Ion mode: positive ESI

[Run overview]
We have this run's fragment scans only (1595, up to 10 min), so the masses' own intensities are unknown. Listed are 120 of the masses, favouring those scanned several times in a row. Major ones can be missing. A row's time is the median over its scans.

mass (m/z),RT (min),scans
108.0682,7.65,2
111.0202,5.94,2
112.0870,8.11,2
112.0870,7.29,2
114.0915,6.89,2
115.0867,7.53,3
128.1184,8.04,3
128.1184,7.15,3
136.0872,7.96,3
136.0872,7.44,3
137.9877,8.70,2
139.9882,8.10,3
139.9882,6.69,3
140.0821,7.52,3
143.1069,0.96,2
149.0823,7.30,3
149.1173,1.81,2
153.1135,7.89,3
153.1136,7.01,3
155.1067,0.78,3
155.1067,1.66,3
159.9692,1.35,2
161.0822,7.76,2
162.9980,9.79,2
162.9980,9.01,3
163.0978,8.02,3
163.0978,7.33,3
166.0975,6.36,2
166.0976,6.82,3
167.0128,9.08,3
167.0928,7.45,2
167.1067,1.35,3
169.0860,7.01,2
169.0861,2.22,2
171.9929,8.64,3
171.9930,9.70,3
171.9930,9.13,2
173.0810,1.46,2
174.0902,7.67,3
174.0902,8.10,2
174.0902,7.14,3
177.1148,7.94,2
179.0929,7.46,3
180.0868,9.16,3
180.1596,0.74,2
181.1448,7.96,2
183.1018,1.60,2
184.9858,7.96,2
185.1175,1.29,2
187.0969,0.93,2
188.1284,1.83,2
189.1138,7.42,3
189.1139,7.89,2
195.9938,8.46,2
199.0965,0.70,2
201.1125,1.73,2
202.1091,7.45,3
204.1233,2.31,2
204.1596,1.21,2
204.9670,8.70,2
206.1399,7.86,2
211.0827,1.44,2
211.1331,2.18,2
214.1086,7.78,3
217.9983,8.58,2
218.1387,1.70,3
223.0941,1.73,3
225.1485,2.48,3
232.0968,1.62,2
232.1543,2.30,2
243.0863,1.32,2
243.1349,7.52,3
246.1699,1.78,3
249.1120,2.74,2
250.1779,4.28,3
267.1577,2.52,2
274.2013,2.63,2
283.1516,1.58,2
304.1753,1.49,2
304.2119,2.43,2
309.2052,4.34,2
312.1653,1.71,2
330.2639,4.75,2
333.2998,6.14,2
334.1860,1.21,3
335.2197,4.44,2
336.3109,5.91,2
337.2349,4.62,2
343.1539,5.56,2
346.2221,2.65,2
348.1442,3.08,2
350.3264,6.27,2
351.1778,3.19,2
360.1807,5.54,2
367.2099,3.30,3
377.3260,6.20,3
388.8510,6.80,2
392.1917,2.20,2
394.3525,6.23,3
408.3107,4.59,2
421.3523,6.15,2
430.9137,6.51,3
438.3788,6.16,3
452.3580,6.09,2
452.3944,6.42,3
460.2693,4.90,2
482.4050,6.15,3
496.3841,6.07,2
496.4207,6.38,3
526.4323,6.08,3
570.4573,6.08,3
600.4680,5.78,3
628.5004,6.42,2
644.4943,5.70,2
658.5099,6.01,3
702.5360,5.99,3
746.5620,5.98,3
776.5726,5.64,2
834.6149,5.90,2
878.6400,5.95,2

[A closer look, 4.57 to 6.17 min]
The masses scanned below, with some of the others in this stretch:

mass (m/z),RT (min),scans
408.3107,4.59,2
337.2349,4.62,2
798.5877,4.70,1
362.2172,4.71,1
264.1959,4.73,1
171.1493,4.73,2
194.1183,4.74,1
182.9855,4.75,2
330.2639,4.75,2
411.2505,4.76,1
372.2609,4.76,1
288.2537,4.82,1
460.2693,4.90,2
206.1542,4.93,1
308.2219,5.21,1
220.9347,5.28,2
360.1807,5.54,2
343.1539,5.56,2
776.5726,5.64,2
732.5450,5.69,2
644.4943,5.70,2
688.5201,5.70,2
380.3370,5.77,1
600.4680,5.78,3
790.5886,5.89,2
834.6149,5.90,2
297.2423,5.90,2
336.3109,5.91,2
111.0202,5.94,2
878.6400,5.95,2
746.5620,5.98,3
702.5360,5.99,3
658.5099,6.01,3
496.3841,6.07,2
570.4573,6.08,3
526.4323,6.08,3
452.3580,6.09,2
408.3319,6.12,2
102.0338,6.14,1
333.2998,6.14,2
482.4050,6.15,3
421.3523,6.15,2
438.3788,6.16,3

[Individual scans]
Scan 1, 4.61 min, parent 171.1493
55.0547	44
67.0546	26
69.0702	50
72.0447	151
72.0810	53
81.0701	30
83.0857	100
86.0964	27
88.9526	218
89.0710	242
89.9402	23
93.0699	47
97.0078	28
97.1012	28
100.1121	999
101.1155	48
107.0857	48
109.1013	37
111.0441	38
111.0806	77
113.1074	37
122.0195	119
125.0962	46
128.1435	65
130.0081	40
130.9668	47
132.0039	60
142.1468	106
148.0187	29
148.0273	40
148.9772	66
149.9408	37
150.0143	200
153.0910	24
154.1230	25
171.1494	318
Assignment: Fragment formulas: 100.1121 C6H14N+, 89.0710 C3H9N2O+. Likely formula C9H18N2O ([M+H]+, ion C9H19N2O+).

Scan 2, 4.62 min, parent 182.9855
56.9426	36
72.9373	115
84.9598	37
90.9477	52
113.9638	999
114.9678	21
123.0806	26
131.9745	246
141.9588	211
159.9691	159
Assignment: Reads as inorganic or metal-containing ion.

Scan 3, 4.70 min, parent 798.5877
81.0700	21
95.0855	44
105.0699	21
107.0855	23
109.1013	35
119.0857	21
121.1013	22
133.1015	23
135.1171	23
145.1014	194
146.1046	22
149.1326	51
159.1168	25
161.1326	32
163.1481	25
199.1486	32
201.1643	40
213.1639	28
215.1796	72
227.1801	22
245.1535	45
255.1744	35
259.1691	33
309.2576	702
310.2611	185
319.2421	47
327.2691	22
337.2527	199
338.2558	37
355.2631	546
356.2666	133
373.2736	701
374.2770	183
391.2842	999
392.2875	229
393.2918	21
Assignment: Likely 12-Ketolithocholic acid, CC(CCC(=O)O)C1CCC2C3CCC4CC(O)CCC4(C)C3CC(=O)C12C or a close isomer (C24H38O4, [2M+NH4]+). Class: Steroids and steroid derivatives. This ion alone may not settle the call.

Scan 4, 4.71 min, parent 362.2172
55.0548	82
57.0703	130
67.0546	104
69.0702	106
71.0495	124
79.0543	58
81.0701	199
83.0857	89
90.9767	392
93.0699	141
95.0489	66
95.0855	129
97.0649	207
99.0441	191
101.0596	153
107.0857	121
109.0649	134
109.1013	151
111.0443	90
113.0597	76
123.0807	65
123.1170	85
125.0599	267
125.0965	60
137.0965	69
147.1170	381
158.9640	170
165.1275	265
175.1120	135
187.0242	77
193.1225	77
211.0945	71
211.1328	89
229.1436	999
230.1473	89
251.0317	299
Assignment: Fragments: 229.1436 C12H21O4+, 165.1275 C11H17O+, 147.1170 C11H15+, 125.0599 C7H9O2+, 97.0649 C6H9O+, 81.0701 C6H9+. Likely formula C17H28O7 ([M+NH4]+, ion C17H32NO7+).

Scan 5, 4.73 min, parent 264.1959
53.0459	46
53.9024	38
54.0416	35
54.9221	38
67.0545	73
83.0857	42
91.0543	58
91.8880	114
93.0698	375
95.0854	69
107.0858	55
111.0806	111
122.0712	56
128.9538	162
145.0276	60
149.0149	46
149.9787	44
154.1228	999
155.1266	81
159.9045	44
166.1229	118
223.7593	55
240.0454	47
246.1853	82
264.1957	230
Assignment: Fragments: 154.1228 C9H16NO+, 93.0698 C7H9+. Likely formula C16H25NO2 ([M+H]+, ion C16H26NO2+).

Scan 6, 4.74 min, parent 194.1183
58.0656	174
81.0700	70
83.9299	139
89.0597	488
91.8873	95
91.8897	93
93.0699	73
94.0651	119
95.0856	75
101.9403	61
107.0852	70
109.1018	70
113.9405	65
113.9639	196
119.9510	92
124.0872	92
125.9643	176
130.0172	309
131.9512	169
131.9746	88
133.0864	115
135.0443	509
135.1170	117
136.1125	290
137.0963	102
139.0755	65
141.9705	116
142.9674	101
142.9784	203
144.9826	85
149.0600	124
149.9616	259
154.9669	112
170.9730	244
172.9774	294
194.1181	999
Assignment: Losses from the precursor: C2H7N to 149.0600, C3H9N to 135.0443. Tentative composition C11H16NO2+. A better scan would help confirm this.

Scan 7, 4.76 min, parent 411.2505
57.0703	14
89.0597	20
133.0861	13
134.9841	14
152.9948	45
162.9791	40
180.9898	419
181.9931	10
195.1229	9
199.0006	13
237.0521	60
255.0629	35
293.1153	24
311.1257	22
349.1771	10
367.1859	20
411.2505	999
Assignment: Likely formula C24H36O4 ([M+Na]+, ion C24H36NaO4+). This ion alone may not settle the call.

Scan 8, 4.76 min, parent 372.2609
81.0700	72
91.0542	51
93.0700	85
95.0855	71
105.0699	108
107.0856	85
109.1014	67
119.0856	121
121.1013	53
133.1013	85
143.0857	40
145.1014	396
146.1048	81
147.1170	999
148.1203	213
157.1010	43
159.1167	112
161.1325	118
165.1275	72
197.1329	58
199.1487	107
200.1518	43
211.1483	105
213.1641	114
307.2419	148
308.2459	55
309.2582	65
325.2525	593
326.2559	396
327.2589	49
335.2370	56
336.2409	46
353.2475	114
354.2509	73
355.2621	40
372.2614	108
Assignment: Losses from the precursor: CH2O2 to 326.2559. Tentative composition C24H35O3+. What was isolated is the M+1 isotope of that ion.

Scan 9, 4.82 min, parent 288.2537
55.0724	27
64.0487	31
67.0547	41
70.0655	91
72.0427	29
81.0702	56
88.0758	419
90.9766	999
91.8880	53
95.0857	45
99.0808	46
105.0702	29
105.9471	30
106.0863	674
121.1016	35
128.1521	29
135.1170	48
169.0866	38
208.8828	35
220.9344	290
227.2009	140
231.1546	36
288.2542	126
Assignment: Fragment formulas: 227.2009 C14H27O2+, 106.0863 C4H12NO2+, 88.0758 C4H10NO+, 70.0655 C4H8N+. Lauryl diethanolamide, CCCCCCCCCCCC(=O)N(CCO)CCO or a close isomer (C16H33NO3, [M+H]+).

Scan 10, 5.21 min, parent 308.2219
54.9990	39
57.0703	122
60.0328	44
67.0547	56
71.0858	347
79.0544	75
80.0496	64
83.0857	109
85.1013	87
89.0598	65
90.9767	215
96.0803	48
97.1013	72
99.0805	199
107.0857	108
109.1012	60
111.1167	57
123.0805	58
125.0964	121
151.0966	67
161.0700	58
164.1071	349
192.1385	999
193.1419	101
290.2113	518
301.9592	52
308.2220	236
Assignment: Fragments: 290.2113 C18H28NO2+, 192.1385 C12H18NO+, 164.1071 C10H14NO+, 71.0858 C5H11+. The ion is C18H30NO3+.

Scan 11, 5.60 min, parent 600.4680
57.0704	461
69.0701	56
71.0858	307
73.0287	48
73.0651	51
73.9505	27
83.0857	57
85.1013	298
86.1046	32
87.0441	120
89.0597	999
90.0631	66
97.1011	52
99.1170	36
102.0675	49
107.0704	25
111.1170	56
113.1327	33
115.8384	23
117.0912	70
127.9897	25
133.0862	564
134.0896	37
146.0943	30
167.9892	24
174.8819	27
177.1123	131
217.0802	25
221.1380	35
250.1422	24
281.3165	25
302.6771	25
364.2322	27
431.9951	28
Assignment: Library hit: Polidocanol; C30H62O10; [M+NH4]+; CCCCCCCCCCCCOCCOCCOCCOCCOCCOCCOCCOCCOCCO. The spectrum does not place double bonds or branches.

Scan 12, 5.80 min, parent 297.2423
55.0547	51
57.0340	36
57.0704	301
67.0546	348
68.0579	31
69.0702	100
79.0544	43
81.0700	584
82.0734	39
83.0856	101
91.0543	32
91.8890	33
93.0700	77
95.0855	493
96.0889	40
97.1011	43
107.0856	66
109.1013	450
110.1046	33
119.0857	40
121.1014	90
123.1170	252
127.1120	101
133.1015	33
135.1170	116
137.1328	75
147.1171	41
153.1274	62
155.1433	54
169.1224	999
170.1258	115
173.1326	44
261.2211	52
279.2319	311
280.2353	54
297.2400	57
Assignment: Assigned product ions: 279.2319 C18H31O2+, 169.1224 C10H17O2+, 109.1013 C8H13+, 95.0855 C7H11+, 81.0700 C6H9+, 67.0546 C5H7+. The ion is C18H33O3+.

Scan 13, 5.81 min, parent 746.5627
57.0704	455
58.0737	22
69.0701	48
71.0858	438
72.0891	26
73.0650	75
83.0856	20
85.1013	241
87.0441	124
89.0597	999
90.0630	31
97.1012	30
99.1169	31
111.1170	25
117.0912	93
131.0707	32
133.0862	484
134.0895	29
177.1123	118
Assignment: Fragment formulas: 133.0862 C6H13O3+, 89.0597 C4H9O2+, 71.0858 C5H11+, 57.0704 C4H9+. Likely formula C37H76O13 ([M+NH4]+, ion C37H80NO13+).

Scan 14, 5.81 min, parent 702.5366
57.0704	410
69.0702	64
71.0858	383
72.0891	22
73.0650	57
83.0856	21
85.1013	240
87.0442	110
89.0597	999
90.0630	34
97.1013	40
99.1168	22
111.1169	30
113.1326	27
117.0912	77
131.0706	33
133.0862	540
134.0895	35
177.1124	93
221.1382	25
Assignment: Peaks explained: 133.0862 C6H13O3+, 89.0597 C4H9O2+, 57.0704 C4H9+. Likely formula C35H72O12 ([M+NH4]+, ion C35H76NO12+).

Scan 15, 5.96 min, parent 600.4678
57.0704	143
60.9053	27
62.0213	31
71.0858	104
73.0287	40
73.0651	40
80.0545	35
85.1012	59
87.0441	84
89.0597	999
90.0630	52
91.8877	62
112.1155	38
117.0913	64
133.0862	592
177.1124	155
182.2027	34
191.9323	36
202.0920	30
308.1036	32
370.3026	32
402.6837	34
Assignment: Assigned ions: 177.1124 C8H17O4+, 133.0862 C6H13O3+, 89.0597 C4H9O2+, 57.0704 C4H9+. Neutral formula C30H62O10 ([M+NH4]+); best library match Polidocanol, SMILES C(CCCCCCCCCCC)OCCOCCOCCOCCOCCOCCOCCOCCOCCO. Branching and double-bond position are not determined by this spectrum.

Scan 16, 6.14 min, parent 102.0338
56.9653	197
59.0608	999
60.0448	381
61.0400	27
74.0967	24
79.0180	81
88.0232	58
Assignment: Formula: undetermined. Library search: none.

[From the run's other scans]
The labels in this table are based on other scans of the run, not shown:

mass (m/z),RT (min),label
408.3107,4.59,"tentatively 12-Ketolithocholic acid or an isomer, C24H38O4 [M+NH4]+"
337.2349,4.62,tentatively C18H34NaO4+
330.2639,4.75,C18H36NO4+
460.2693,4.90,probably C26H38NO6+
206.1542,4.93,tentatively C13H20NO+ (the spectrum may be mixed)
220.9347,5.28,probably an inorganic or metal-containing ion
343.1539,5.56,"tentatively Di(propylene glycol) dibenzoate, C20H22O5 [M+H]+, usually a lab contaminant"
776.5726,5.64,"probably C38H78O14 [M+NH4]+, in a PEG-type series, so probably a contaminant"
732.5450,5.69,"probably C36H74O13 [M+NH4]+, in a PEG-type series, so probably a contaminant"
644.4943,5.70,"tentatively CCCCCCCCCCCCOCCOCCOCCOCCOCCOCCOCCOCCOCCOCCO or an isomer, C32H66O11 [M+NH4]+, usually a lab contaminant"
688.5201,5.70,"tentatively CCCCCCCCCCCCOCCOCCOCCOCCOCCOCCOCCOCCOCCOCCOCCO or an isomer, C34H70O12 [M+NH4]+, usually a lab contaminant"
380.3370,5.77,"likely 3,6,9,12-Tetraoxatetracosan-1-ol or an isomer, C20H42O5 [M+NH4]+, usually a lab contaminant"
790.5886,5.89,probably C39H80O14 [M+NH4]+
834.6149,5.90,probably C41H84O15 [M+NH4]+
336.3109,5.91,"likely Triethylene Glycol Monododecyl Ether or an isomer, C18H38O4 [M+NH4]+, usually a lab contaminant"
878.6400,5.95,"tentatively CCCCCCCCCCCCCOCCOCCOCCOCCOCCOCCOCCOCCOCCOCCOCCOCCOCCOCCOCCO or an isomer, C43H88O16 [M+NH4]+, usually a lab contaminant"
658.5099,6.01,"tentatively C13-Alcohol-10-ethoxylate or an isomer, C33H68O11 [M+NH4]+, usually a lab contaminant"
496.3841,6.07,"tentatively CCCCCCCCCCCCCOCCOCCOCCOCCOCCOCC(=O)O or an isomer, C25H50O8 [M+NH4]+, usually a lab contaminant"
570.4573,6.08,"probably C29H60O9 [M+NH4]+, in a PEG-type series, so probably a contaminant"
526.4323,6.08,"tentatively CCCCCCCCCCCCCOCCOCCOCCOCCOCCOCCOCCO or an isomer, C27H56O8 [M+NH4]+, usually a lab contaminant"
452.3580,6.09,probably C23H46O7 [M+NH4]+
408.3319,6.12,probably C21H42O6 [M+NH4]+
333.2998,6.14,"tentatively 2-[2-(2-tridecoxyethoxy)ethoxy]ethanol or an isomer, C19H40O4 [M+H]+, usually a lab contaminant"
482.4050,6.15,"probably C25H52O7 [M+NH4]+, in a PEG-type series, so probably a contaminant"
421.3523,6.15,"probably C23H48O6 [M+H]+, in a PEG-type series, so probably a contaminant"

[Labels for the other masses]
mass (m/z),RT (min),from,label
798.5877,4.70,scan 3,"likely 12-Ketolithocholic acid or an isomer, C24H38O4 [2M+NH4]+"
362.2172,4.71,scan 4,probably C17H28O7 [M+NH4]+
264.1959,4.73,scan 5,probably C16H25NO2 [M+H]+
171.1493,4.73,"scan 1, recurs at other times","probably C9H18N2O [M+H]+ (perhaps background, or a peak's tail)"
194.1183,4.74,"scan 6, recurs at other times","tentatively C11H16NO2+ (perhaps background, or a peak's tail)"
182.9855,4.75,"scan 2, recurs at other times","probably an inorganic or metal-containing ion (perhaps background, or a peak's tail)"
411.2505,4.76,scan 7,probably C24H36O4 [M+Na]+
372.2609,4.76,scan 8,perhaps an isotope peak of C24H35O3+
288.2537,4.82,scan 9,"likely Lauryl diethanolamide or an isomer, C16H33NO3 [M+H]+, usually a lab contaminant"
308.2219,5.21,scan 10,C18H30NO3+
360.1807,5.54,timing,"probably [M+NH4]+ of the molecule that gives 343.1539 (tentatively Di(propylene glycol) dibenzoate), usually a lab contaminant"
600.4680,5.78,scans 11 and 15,"putatively Polidocanol or an isomer, C30H62O10 [M+NH4]+, usually a lab contaminant"
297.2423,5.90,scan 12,C18H33O3+
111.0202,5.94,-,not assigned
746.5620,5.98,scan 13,probably C37H76O13 [M+NH4]+
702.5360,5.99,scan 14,probably C35H72O12 [M+NH4]+
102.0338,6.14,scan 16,not assigned
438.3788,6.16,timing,"probably [M+NH4]+ of the molecule that gives 421.3523 (C23H48O6), in a PEG-type series, so probably a contaminant"

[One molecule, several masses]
- At 5.56 min, 2 masses probably come from one molecule, tentatively Di(propylene glycol) dibenzoate (C20H22O5), usually a lab contaminant: 343.1539 [M+H]+ and 360.1807 [M+NH4]+.
- At 6.15 min, 2 masses probably come from one molecule, C23H48O6, in a PEG-type series, so probably a contaminant: 421.3523 [M+H]+ and 438.3788 [M+NH4]+.